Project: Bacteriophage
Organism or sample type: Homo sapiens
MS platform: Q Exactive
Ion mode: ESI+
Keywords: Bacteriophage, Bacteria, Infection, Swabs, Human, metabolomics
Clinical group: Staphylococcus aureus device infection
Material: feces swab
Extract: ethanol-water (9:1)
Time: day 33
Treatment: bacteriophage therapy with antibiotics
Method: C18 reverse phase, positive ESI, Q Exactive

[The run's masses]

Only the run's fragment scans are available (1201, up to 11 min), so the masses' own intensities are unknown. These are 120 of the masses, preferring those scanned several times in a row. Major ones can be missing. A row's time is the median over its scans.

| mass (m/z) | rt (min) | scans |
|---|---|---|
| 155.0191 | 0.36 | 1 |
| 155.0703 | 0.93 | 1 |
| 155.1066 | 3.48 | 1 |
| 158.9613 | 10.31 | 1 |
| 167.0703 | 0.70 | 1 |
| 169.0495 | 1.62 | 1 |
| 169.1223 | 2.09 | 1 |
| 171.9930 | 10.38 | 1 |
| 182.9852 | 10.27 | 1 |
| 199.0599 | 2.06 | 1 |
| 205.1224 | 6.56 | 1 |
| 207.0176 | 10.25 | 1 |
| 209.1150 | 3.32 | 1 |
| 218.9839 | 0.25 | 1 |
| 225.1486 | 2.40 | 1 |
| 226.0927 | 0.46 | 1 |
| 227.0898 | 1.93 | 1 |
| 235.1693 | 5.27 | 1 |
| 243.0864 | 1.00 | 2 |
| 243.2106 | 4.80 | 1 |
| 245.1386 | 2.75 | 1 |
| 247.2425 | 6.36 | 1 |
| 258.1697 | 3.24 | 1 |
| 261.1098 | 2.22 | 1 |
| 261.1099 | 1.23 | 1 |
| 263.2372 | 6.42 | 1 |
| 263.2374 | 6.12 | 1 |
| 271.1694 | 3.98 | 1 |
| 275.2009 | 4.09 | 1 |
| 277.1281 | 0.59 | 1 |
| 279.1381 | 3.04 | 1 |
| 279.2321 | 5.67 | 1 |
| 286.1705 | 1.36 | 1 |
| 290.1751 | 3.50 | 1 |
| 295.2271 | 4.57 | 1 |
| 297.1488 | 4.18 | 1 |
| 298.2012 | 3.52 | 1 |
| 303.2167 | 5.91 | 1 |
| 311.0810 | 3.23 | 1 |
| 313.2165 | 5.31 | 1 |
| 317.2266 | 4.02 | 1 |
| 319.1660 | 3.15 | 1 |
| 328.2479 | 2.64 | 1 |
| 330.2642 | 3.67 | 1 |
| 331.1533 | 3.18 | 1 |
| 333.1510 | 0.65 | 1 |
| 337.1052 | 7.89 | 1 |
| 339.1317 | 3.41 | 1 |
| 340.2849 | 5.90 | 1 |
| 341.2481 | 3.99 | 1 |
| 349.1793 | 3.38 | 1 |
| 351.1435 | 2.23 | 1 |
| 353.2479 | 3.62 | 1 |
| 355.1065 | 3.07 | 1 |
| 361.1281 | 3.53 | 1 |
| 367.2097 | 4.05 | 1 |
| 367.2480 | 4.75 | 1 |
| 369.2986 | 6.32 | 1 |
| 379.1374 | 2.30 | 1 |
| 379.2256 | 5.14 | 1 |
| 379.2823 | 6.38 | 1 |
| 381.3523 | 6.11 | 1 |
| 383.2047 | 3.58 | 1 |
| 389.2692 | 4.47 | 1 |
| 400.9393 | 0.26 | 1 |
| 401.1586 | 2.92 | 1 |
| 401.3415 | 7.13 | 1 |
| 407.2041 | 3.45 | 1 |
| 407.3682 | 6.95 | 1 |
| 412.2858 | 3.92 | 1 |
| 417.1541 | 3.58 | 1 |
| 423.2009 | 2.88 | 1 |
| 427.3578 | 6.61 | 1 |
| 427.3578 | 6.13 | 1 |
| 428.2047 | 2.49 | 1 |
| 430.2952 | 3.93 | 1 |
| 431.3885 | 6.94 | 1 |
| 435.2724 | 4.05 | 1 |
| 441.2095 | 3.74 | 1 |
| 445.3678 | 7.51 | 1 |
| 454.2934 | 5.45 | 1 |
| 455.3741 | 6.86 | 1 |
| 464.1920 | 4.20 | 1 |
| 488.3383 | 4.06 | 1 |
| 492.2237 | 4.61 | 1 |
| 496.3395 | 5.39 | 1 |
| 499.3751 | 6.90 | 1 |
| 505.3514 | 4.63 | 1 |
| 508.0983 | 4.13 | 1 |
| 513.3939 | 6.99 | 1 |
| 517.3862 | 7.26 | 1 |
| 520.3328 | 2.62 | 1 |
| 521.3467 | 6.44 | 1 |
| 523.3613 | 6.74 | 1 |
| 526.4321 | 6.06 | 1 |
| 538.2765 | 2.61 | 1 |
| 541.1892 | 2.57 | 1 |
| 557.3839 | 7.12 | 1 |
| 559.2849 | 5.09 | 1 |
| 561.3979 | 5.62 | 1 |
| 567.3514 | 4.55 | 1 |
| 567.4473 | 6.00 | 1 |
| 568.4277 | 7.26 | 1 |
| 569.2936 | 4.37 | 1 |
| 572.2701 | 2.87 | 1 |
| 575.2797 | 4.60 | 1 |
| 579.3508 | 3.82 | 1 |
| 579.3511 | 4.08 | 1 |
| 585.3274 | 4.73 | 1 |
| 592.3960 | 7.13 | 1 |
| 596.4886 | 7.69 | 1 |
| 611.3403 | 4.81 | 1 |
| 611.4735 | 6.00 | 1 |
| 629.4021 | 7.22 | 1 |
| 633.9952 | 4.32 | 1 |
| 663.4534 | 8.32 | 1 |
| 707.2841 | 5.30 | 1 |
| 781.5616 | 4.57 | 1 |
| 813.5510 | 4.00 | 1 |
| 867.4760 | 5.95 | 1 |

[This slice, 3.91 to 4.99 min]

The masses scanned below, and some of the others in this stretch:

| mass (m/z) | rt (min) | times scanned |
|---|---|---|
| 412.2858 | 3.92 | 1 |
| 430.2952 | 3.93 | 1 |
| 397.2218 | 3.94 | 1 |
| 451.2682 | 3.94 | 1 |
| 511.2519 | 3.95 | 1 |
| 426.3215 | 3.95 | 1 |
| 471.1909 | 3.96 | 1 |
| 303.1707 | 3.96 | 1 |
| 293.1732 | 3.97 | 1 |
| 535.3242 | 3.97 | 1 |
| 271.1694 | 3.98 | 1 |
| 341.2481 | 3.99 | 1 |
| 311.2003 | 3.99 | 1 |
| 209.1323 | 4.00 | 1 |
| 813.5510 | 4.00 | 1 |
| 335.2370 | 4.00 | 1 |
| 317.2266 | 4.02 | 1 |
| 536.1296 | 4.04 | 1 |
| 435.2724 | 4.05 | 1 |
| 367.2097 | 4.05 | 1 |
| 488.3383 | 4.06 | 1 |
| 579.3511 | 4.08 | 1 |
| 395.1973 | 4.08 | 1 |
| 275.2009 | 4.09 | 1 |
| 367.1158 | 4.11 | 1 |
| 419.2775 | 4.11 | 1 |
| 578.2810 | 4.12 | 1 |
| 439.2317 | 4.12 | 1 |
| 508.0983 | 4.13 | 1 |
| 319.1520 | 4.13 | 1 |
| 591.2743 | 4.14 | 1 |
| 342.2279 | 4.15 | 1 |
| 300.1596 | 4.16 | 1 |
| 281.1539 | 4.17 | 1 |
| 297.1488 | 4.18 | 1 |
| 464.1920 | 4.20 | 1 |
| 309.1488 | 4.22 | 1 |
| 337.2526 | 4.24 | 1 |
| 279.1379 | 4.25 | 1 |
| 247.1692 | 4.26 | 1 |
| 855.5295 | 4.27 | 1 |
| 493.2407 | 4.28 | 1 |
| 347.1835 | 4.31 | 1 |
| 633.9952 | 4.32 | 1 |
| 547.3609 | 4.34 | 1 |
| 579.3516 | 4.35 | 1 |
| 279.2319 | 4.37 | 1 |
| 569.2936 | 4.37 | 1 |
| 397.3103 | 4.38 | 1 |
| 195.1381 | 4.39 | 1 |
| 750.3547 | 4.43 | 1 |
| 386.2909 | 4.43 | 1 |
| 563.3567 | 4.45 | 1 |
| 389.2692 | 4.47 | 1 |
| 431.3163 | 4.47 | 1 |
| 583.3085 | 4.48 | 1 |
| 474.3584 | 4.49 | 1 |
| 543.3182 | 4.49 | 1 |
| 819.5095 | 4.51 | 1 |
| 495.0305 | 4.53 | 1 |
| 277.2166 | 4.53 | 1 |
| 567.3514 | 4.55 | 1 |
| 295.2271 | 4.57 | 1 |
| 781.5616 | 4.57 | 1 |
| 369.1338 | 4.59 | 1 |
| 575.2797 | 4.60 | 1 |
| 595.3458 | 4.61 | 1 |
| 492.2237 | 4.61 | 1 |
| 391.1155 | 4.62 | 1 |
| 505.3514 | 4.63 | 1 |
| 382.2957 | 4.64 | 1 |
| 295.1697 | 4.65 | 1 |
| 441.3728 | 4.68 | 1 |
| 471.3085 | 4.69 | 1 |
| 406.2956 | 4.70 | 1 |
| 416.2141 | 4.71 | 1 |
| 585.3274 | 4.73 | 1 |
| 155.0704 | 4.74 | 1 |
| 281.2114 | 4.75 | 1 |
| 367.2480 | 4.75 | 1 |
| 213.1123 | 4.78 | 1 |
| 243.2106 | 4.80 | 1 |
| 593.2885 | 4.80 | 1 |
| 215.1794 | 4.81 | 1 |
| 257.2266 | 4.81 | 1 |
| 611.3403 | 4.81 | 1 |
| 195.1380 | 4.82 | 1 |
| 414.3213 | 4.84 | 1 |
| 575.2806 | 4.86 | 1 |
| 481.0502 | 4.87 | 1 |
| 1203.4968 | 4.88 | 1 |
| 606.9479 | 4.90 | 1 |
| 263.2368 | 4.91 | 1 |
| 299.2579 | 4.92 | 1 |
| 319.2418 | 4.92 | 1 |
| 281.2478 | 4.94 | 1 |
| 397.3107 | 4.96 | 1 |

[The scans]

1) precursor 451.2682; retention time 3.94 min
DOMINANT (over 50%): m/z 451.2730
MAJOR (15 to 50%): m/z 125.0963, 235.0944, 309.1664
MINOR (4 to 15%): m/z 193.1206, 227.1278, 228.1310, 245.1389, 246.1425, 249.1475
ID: Low-mass fragments fit 125.0963 C8H13O+. No confident formula. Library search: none.

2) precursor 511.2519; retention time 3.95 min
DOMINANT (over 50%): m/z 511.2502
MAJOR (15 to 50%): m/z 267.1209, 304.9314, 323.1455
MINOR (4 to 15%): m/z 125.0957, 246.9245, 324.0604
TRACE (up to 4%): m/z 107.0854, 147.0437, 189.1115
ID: Tentative composition C24H40NaO10+. This scan alone may not settle the call.

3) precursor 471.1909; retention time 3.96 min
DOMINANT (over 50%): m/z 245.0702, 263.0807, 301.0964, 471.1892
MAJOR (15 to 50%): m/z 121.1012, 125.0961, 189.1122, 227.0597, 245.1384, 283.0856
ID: Low-mass fragments fit 125.0961 C8H13O+, 121.1012 C9H13+. Formula candidates: C20H31N4O7S+, score 0.31. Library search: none.

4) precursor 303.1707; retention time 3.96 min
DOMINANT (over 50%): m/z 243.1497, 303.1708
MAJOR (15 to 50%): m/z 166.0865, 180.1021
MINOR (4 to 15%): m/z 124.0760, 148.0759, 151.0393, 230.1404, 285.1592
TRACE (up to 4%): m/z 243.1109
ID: [M+H]+ of C17H22N2O3; a weak lead is CCC1=C(C)C(=O)NC1=Cc1[nH]c(C)c(CCC(=O)O)c1C or something close to it. Confidence 0.51. Class: Tetrapyrroles and derivatives.
Candidates for C17H22N2O3 [M+H]+, with the chance of each: CCC1=C(C)C(=O)NC1=Cc1[nH]c(C)c(CCC(=O)O)c1C 0.29 | CCC1=C(CC)C(=Cc2[nH]cc(CCC(=O)O)c2C)NC1=O 0.05 | CCC1=C(C)C(=O)NC1=Cc1cc(C)c(CCCC(=O)O)[nH]1 0.04 | something else 0.62
Assigned peaks: 124.0760: C7H10NO+ | 148.0759: C9H10NO+ | 151.0393: C8H7O3+ | 166.0865: C9H12NO2+ | 180.1021: C10H14NO2+ | 243.1497: C15H19N2O+ loss of C2H4O2 | 285.1592: C17H21N2O2+ loss of H2O | 303.1708: C17H23N2O3+ (precursor)

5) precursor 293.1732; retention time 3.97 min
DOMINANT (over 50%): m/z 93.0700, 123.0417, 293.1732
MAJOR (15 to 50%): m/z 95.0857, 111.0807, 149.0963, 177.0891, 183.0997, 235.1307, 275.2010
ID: Tentative composition C15H26NaO4+. This scan alone may not settle the call. Confidence 0.74.
Assigned peaks: 93.0700: C7H9+ | 95.0857: C7H11+ | 111.0807: C7H11O+ | 123.0417: C5H8NaO2+ | 149.0963: C10H13O+ | 177.0891: C9H14NaO2+ | 183.0997: C8H16NaO3+ | 235.1307: C12H20NaO3+ loss of C3H6O | 293.1732: C15H26NaO4+ (precursor)

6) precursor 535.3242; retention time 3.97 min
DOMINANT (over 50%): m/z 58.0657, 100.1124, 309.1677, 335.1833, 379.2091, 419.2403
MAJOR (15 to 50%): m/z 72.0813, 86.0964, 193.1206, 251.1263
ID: Low-mass fragments fit 100.1124 C6H14N+, 86.0964 C5H12N+, 72.0813 C4H10N+, 58.0657 C3H8N+. No confident formula. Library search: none.

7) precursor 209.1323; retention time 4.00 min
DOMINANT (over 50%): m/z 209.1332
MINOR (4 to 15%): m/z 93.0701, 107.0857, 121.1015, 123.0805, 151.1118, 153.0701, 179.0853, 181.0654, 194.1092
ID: Tentative composition C16H17+. Confidence 0.70.
Assigned peaks: 93.0701: C7H9+ | 107.0857: C8H11+ | 121.1015: C9H13+ loss of C7H4 | 153.0701: C12H9+ loss of C4H8 | 179.0853: C14H11+ loss of C2H6 | 194.1092: C15H14+• | 209.1332: C16H17+ (precursor)

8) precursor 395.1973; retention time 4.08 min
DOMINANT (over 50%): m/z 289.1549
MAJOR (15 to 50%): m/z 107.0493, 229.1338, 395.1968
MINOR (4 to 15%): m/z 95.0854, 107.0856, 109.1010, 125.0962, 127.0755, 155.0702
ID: Ion C23H27N2O4+, likely [M+H]+ of C23H26N2O4; structure open. Confidence 0.90.
Assigned peaks: 95.0854: C7H11+ | 107.0493: C7H7O+ | 107.0856: C8H11+ | 109.1010: C8H13+ | 125.0962: C8H13O+ | 127.0755: C7H11O2+ | 155.0702: C8H11O3+ | 229.1338: C14H17N2O+ | 289.1549: C16H21N2O3+ | 395.1968: C23H27N2O4+ (precursor)

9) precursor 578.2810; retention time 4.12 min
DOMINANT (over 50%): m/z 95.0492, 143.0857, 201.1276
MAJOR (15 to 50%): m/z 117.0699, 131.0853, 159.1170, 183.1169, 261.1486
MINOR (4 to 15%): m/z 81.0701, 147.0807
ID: Ion C26H44NO13+, likely [M+NH4]+ of C26H40O13; structure open. Confidence 0.88.
Assigned peaks: 81.0701: C6H9+ | 95.0492: C6H7O+ | 117.0699: C9H9+ | 131.0853: C10H11+ | 143.0857: C11H11+ | 147.0807: C10H11O+ | 159.1170: C12H15+ | 183.1169: C14H15+ | 201.1276: C14H17O+ | 261.1486: C16H21O3+

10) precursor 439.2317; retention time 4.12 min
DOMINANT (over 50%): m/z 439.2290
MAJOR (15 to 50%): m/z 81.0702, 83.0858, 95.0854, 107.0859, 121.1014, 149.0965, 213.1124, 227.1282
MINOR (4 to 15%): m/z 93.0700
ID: Tentative composition C21H36NaO8+. This scan alone may not settle the call. Confidence 0.67.
Assigned peaks: 81.0702: C6H9+ | 83.0858: C6H11+ | 93.0700: C7H9+ | 95.0854: C7H11+ | 107.0859: C8H11+ | 121.1014: C9H13+ | 149.0965: C10H13O+ | 213.1124: C11H17O4+ | 227.1282: C12H19O4+ | 439.2290: C21H36NaO8+ (precursor)

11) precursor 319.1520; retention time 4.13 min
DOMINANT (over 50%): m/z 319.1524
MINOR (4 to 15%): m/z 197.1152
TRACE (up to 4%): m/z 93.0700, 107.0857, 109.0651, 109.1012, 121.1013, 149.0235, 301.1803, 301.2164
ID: Ion C16H24NaO5+, likely [M+Na]+ of C16H24O5; structure open. Confidence 0.77.
Assigned peaks: 93.0700: C7H9+ | 107.0857: C8H11+ | 109.0651: C7H9O+ | 109.1012: C8H13+ | 121.1013: C9H13+ | 149.0235: C8H5O3+ | 197.1152: C9H18NaO3+ | 319.1524: C16H24NaO5+ (precursor)

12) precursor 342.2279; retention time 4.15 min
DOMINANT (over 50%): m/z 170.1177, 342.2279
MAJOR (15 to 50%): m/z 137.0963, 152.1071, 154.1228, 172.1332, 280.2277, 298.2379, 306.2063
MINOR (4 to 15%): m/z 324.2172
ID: Ion formula C18H32NO5+; adduct and structure open. Confidence 0.99.
Assigned peaks: 137.0963: C9H13O+ | 152.1071: C9H14NO+ | 154.1228: C9H16NO+ | 170.1177: C9H16NO2+ | 172.1332: C9H18NO2+ | 280.2277: C17H30NO2+ loss of CH2O3 | 298.2379: C17H32NO3+ loss of CO2 | 306.2063: C18H28NO3+ loss of 2 H2O | 324.2172: C18H30NO4+ loss of H2O | 342.2279: C18H32NO5+ (precursor)

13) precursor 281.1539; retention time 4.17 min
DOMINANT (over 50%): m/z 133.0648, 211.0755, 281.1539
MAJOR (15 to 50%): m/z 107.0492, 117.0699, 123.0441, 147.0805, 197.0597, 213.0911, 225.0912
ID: Tentative composition C19H21O2+. Confidence 0.85.
Assigned peaks: 107.0492: C7H7O+ | 117.0699: C9H9+ | 123.0441: C7H7O2+ | 133.0648: C9H9O+ | 147.0805: C10H11O+ | 197.0597: C13H9O2+ loss of C6H12 | 211.0755: C14H11O2+ loss of C5H10 | 213.0911: C14H13O2+ loss of C5H8 | 225.0912: C15H13O2+ loss of C4H8 | 281.1539: C19H21O2+ (precursor)

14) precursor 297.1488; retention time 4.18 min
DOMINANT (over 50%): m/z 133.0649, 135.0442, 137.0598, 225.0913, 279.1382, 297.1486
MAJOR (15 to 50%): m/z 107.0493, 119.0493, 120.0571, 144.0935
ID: Tentative composition C19H21O3+. This ion alone may not settle the call. Confidence 0.70.
Assigned peaks: 107.0493: C7H7O+ | 119.0493: C8H7O+ | 120.0571: C8H8O+• | 133.0649: C9H9O+ | 135.0442: C8H7O2+ | 137.0598: C8H9O2+ | 144.0935: C11H12+• | 225.0913: C15H13O2+ loss of C4H8O | 279.1382: C19H19O2+ loss of H2O | 297.1486: C19H21O3+ (precursor)

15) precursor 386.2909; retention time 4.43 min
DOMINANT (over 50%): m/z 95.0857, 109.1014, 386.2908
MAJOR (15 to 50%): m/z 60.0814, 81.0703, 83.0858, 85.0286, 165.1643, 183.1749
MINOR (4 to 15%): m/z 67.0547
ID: Ion C21H40NO5+, likely [M+H]+ of C21H39NO5; structure open. Confidence 0.82.
Assigned peaks: 60.0814: C3H10N+ | 67.0547: C5H7+ | 81.0703: C6H9+ | 83.0858: C6H11+ | 85.0286: C4H5O2+ | 95.0857: C7H11+ | 109.1014: C8H13+ | 165.1643: C12H21+ | 183.1749: C12H23O+ | 386.2908: C21H40NO5+ (precursor)

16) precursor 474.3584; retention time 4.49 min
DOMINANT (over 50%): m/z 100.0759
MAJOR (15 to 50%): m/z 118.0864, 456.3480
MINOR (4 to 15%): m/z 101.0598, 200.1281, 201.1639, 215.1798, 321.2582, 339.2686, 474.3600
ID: [M+H-H2O]+ of C29H49NO5; a weak lead is Val-UDCA, CC(C)C(NC(=O)CCC(C)C1CCC2C3C(O)CC4CC(O)CCC4(C)C3CCC12C)C(=O)O or something close to it. Confidence 0.68. Class: Steroids and steroid derivatives.
Assigned peaks: 100.0759: C5H10NO+ | 101.0598: C5H9O2+ | 118.0864: C5H12NO2+ | 200.1281: C10H18NO3+ | 201.1639: C15H21+ | 215.1798: C16H23+ | 339.2686: C24H35O+ | 456.3480: C29H46NO3+ loss of H2O | 474.3600: C29H48NO4+ (precursor)

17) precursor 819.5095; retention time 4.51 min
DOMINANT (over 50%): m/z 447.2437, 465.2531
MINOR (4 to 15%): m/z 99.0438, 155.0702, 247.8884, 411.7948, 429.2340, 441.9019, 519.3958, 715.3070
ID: Low-mass fragments fit 155.0702 C8H11O3+, 99.0438 C5H7O2+. No confident formula. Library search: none.

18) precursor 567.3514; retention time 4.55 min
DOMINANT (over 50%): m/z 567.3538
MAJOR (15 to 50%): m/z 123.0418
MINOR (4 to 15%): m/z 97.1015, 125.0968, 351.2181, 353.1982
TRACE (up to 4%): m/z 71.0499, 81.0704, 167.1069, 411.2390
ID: Low-mass fragments fit 125.0968 C8H13O+, 97.1015 C7H13+, 81.0704 C6H9+. No confident formula. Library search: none.

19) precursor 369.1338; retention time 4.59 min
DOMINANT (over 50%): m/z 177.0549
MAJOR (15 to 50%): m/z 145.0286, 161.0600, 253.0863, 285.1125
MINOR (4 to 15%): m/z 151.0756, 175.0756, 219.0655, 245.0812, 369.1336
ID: Level 2: curcumin | C21H20O6 | [M+H]+ | COc1cc(C=CC(=O)CC(=O)C=Cc2ccc(O)c(OC)c2)ccc1O The isomer COc1ccc(C=CC(=O)CC(=O)C=Cc2cccc(O)c2OC)cc1O fits about as well. Belongs to Phenylpropanoids and polyketides > Diarylheptanoids.
Assigned peaks: 145.0286: C9H5O2+ | 151.0756: C9H11O2+ | 161.0600: C10H9O2+ | 175.0756: C11H11O2+ | 177.0549: C10H9O3+ | 219.0655: C12H11O4+ | 245.0812: C14H13O4+ | 253.0863: C16H13O3+ | 285.1125: C17H17O4+ loss of C4H4O2 | 369.1336: C21H21O6+ (precursor)

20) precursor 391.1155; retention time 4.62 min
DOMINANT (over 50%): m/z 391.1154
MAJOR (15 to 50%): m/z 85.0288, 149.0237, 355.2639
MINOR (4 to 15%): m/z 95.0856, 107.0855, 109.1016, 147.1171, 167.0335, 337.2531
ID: Appears at about the same time as scan 19, and the two masses fit one molecule, C21H20O6, as [M+H]+ there and [M+Na]+ here. That would make the ion C21H20NaO6+.
Assigned peaks: 85.0288: C4H5O2+ | 95.0856: C7H11+ | 107.0855: C8H11+ | 109.1016: C8H13+ | 147.1171: C11H15+ | 149.0237: C8H5O3+ | 167.0335: C8H7O4+ | 391.1154: C21H20NaO6+ (precursor)

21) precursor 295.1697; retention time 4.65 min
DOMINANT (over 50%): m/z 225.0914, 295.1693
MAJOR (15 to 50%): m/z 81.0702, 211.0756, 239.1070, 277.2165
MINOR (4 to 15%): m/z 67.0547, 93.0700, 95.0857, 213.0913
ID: Tentative composition C20H23O2+. Confidence 0.89.
Assigned peaks: 67.0547: C5H7+ | 81.0702: C6H9+ | 93.0700: C7H9+ | 95.0857: C7H11+ | 211.0756: C14H11O2+ loss of C6H12 | 213.0913: C14H13O2+ loss of C6H10 | 225.0914: C15H13O2+ loss of C5H10 | 239.1070: C16H15O2+ loss of C4H8 | 295.1693: C20H23O2+ (precursor)

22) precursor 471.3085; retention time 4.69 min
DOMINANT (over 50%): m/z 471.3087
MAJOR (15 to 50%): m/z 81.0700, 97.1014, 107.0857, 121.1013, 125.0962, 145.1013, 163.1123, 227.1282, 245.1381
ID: Ion C27H44NaO5+, likely [M+Na]+ of C27H44O5; structure open. This ion alone may not settle the call. Confidence 0.77.
Assigned peaks: 81.0700: C6H9+ | 97.1014: C7H13+ | 107.0857: C8H11+ | 121.1013: C9H13+ | 125.0962: C8H13O+ | 145.1013: C11H13+ | 163.1123: C11H15O+ | 227.1282: C12H19O4+ | 245.1381: C12H21O5+ | 471.3087: C27H44NaO5+ (precursor)

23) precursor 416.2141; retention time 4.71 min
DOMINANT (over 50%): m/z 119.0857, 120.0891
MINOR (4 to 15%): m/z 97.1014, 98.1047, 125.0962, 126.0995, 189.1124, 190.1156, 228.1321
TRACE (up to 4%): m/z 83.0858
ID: Low-mass fragments fit 125.0962 C8H13O+, 119.0857 C9H11+, 97.1014 C7H13+. No confident formula. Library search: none.

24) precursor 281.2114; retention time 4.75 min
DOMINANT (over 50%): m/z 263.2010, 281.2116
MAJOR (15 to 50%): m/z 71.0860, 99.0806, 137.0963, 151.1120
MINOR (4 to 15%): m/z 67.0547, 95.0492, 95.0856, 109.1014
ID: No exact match. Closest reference: FA 18:2;O3 ([M+H-2H2O]+ 293.2111), shifted by -12.0000 (-C). That gives C17H29O3+. The formula is firmer than the structure.
Assigned peaks: 67.0547: C5H7+ | 71.0860: C5H11+ | 95.0492: C6H7O+ | 95.0856: C7H11+ | 109.1014: C8H13+ | 137.0963: C9H13O+ | 151.1120: C10H15O+ | 263.2010: C17H27O2+ loss of H2O | 281.2116: C17H29O3+ (precursor)

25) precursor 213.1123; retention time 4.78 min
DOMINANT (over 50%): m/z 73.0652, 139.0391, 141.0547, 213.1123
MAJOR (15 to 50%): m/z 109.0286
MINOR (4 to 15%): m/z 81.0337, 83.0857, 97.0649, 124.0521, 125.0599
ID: Ion formula C11H17O4+; adduct and structure open. Confidence 0.99.
Assigned peaks: 73.0652: C4H9O+ | 81.0337: C5H5O+ | 83.0857: C6H11+ | 97.0649: C6H9O+ | 109.0286: C6H5O2+ | 124.0521: C7H8O2+• | 125.0599: C7H9O2+ loss of C4H8O2 | 139.0391: C7H7O3+ loss of C4H10O | 141.0547: C7H9O3+ loss of C4H8O | 213.1123: C11H17O4+ (precursor)

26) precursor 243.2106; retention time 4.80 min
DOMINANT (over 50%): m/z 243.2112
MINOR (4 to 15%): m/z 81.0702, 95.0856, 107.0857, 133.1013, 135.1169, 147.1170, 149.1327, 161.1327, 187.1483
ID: Ion formula C18H27+; adduct and structure open. Confidence 1.00.
Assigned peaks: 81.0702: C6H9+ | 95.0856: C7H11+ | 107.0857: C8H11+ | 133.1013: C10H13+ | 135.1169: C10H15+ | 147.1170: C11H15+ loss of C7H12 | 149.1327: C11H17+ loss of C7H10 | 161.1327: C12H17+ loss of C6H10 | 187.1483: C14H19+ loss of C4H8 | 243.2112: C18H27+ (precursor)

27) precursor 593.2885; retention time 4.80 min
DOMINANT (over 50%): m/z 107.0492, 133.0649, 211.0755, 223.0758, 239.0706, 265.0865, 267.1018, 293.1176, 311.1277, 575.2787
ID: Tentative composition C38H41O6+. Confidence 0.56.
Assigned peaks: 107.0492: C7H7O+ | 133.0649: C9H9O+ | 211.0755: C14H11O2+ | 223.0758: C15H11O2+ | 239.0706: C15H11O3+ | 265.0865: C17H13O3+ | 267.1018: C17H15O3+ | 293.1176: C19H17O3+ | 311.1277: C19H19O4+ | 575.2787: C38H39O5+ loss of H2O

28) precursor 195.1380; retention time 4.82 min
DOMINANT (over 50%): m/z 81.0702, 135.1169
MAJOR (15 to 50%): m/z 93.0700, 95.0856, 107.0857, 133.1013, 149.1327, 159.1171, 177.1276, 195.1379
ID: Ion formula C12H19O2+; adduct and structure open. Confidence 1.00.
Assigned peaks: 81.0702: C6H9+ | 93.0700: C7H9+ | 95.0856: C7H11+ | 107.0857: C8H11+ loss of C4H8O2 | 133.1013: C10H13+ loss of C2H6O2 | 135.1169: C10H15+ loss of C2H4O2 | 149.1327: C11H17+ loss of CH2O2 | 159.1171: C12H15+ loss of 2 H2O | 177.1276: C12H17O+ loss of H2O | 195.1379: C12H19O2+ (precursor)

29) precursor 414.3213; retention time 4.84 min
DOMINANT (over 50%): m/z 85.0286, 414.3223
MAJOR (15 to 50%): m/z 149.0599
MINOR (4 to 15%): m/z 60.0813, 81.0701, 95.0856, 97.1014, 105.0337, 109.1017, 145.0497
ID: Lipid: CAR 16:1;O (C23H43NO5, [M+H]+).
Assigned peaks: 60.0813: C3H10N+ | 81.0701: C6H9+ | 85.0286: C4H5O2+ | 95.0856: C7H11+ | 97.1014: C7H13+ | 105.0337: C7H5O+ | 109.1017: C8H13+ | 145.0497: C6H9O4+ | 149.0599: C9H9O2+ | 414.3223: C23H44NO5+ (precursor)

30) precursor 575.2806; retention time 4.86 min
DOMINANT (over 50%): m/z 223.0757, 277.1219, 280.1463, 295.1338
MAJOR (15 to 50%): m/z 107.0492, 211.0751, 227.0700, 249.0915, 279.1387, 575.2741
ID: Formula candidates: C38H39O5+, score 0.77. Under C38H39O5+: peaks explained: 295.1338 C19H19O3+, 279.1387 C19H19O2+, 277.1219 C19H17O2+, 249.0915 C17H13O2+, 227.0700 C14H11O3+, 223.0757 C15H11O2+, 211.0751 C14H11O2+, 107.0492 C7H7O+. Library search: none.

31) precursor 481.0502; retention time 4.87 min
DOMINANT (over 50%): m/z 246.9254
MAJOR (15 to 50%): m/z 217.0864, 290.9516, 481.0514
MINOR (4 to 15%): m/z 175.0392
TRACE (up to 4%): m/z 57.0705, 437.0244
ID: Formula candidates: C12H20N4NaO11P2+, score 0.42. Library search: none.

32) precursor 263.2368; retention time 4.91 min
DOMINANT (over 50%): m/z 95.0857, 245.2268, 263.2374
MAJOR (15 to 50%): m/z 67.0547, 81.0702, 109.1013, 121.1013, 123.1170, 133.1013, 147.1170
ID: Ion formula C18H31O+; adduct and structure open. Confidence 1.00.
Assigned peaks: 67.0547: C5H7+ | 81.0702: C6H9+ | 95.0857: C7H11+ | 109.1013: C8H13+ | 121.1013: C9H13+ | 123.1170: C9H15+ | 133.1013: C10H13+ | 147.1170: C11H15+ | 245.2268: C18H29+ loss of H2O | 263.2374: C18H31O+ (precursor)

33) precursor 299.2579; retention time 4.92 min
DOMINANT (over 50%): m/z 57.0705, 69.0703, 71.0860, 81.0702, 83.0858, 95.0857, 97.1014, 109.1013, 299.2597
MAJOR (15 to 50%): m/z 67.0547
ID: Ion formula C18H35O3+; adduct and structure open. Confidence 1.00. Class: Fatty Acyls.
Assigned peaks: 57.0705: C4H9+ | 67.0547: C5H7+ | 69.0703: C5H9+ | 71.0860: C5H11+ | 81.0702: C6H9+ | 83.0858: C6H11+ | 95.0857: C7H11+ | 97.1014: C7H13+ | 109.1013: C8H13+ | 299.2597: C18H35O3+ (precursor)

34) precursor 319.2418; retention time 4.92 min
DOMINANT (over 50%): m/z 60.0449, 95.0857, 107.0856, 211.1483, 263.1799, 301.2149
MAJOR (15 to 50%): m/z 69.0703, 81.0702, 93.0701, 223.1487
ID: Mass differences fit C4H8 to 263.1799. Low-mass fragments fit 107.0856 C8H11+, 95.0857 C7H11+, 93.0701 C7H9+, 81.0702 C6H9+, 69.0703 C5H9+, 60.0449 C2H6NO+. No confident formula. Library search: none.

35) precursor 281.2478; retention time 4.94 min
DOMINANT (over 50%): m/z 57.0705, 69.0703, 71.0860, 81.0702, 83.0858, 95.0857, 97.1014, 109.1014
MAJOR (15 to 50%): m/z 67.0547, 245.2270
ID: Ion formula C18H33O2+; adduct and structure open. Confidence 1.00. Class: Fatty Acyls.
Assigned peaks: 57.0705: C4H9+ | 67.0547: C5H7+ | 69.0703: C5H9+ | 71.0860: C5H11+ | 81.0702: C6H9+ | 83.0858: C6H11+ | 95.0857: C7H11+ | 97.1014: C7H13+ | 109.1014: C8H13+ | 245.2270: C18H29+ loss of 2 H2O

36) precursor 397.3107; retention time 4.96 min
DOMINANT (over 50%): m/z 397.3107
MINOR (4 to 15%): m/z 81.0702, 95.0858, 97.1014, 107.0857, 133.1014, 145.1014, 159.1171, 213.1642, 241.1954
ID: Ion formula C27H41O2+; adduct and structure open. Confidence 1.00. Class: Steroids and steroid derivatives.
Assigned peaks: 81.0702: C6H9+ | 95.0858: C7H11+ | 97.1014: C7H13+ | 107.0857: C8H11+ | 133.1014: C10H13+ | 145.1014: C11H13+ | 159.1171: C12H15+ | 213.1642: C16H21+ | 241.1954: C18H25+ | 397.3107: C27H41O2+ (precursor)

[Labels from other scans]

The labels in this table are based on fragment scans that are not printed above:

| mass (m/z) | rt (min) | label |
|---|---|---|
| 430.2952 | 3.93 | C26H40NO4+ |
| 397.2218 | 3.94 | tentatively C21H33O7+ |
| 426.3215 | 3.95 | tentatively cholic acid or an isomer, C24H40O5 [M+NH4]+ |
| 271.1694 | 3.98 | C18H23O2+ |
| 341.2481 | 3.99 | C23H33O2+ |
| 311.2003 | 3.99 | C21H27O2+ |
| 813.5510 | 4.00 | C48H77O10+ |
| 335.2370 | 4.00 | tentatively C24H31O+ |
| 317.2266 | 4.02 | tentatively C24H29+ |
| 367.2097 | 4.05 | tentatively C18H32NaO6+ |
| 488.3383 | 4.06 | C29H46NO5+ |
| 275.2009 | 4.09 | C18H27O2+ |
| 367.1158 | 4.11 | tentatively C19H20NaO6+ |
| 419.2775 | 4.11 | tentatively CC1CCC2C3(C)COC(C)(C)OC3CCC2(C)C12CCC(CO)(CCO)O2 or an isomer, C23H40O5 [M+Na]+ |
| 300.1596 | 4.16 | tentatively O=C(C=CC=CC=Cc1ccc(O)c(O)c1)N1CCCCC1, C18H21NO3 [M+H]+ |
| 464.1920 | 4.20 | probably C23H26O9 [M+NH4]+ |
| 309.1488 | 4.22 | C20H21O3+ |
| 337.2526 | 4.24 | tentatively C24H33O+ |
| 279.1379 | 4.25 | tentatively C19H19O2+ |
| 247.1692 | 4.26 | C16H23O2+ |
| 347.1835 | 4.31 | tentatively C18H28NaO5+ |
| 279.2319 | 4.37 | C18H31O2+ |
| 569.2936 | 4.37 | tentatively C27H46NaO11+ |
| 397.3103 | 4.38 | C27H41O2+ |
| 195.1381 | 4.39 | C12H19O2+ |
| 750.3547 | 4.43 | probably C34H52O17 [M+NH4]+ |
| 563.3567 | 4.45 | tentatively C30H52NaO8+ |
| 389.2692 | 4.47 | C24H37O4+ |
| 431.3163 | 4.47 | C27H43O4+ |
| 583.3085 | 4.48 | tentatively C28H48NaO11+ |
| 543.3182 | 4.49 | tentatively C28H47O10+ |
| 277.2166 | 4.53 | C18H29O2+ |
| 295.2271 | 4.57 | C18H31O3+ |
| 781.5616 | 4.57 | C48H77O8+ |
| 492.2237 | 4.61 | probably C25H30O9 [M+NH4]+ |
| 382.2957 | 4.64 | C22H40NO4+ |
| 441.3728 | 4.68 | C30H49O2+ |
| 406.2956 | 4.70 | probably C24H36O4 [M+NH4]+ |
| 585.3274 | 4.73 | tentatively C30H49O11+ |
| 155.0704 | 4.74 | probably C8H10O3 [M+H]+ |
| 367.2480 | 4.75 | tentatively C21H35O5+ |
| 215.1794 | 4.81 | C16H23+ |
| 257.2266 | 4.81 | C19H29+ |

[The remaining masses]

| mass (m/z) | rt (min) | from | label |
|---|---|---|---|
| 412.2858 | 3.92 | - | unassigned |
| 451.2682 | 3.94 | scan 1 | unassigned |
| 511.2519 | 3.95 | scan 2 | tentatively C24H40NaO10+ |
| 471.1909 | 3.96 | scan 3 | unassigned |
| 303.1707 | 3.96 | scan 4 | tentatively CCC1=C(C)C(=O)NC1=Cc1[nH]c(C)c(CCC(=O)O)c1C or an isomer, C17H22N2O3 [M+H]+ |
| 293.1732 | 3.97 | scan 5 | tentatively C15H26NaO4+ |
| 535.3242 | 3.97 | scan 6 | unassigned |
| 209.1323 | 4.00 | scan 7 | tentatively C16H17+ |
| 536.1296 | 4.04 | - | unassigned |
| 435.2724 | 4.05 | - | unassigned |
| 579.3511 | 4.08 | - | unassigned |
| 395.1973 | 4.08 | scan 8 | probably C23H26N2O4 [M+H]+ |
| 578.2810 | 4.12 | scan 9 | probably C26H40O13 [M+NH4]+ |
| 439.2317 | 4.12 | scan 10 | tentatively C21H36NaO8+ |
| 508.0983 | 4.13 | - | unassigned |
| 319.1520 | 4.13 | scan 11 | probably C16H24O5 [M+Na]+ |
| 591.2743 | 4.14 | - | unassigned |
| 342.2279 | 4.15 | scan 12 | C18H32NO5+ |
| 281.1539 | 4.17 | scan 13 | tentatively C19H21O2+ |
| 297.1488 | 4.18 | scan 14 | tentatively C19H21O3+ |
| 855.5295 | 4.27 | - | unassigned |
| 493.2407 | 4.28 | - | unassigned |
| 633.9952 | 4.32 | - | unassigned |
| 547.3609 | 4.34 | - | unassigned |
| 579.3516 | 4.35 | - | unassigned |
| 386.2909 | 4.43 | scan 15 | probably C21H39NO5 [M+H]+ |
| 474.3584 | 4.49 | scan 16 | tentatively Val-UDCA or an isomer, C29H49NO5 [M+H-H2O]+ |
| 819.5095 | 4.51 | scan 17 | unassigned |
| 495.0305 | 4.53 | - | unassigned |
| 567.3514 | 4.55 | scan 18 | unassigned |
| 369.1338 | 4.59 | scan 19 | putatively curcumin or an isomer, C21H20O6 [M+H]+ |
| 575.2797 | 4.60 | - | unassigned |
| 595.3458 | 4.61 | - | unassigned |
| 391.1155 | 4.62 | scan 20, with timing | probably [M+Na]+ of the molecule that gives 369.1338 (putatively curcumin or an isomer) |
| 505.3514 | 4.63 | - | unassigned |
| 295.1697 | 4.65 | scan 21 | tentatively C20H23O2+ |
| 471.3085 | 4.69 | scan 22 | probably C27H44O5 [M+Na]+ |
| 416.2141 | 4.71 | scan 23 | unassigned |
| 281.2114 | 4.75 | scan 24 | C17H29O3+ |
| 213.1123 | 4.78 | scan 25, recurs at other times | C11H17O4+ (perhaps background, or a peak's tail) |
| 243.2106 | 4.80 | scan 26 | C18H27+ |
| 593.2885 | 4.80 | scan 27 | tentatively C38H41O6+ |
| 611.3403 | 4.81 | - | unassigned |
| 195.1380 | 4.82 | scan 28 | C12H19O2+ |
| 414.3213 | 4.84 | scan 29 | CAR 16:1;O, C23H43NO5 [M+H]+ |
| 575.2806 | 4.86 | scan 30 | unassigned |
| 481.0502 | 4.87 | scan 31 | unassigned |
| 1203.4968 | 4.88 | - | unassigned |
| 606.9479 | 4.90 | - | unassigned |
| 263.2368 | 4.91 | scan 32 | C18H31O+ |
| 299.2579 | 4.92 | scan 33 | C18H35O3+ |
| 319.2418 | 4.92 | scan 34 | unassigned |
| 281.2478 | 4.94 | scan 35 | C18H33O2+ |
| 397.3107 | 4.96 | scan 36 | C27H41O2+ |

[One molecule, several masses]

- At 4.59 min, 2 masses probably come from one molecule, putatively curcumin or an isomer (C21H20O6): 369.1338 [M+H]+ and 391.1155 [M+Na]+.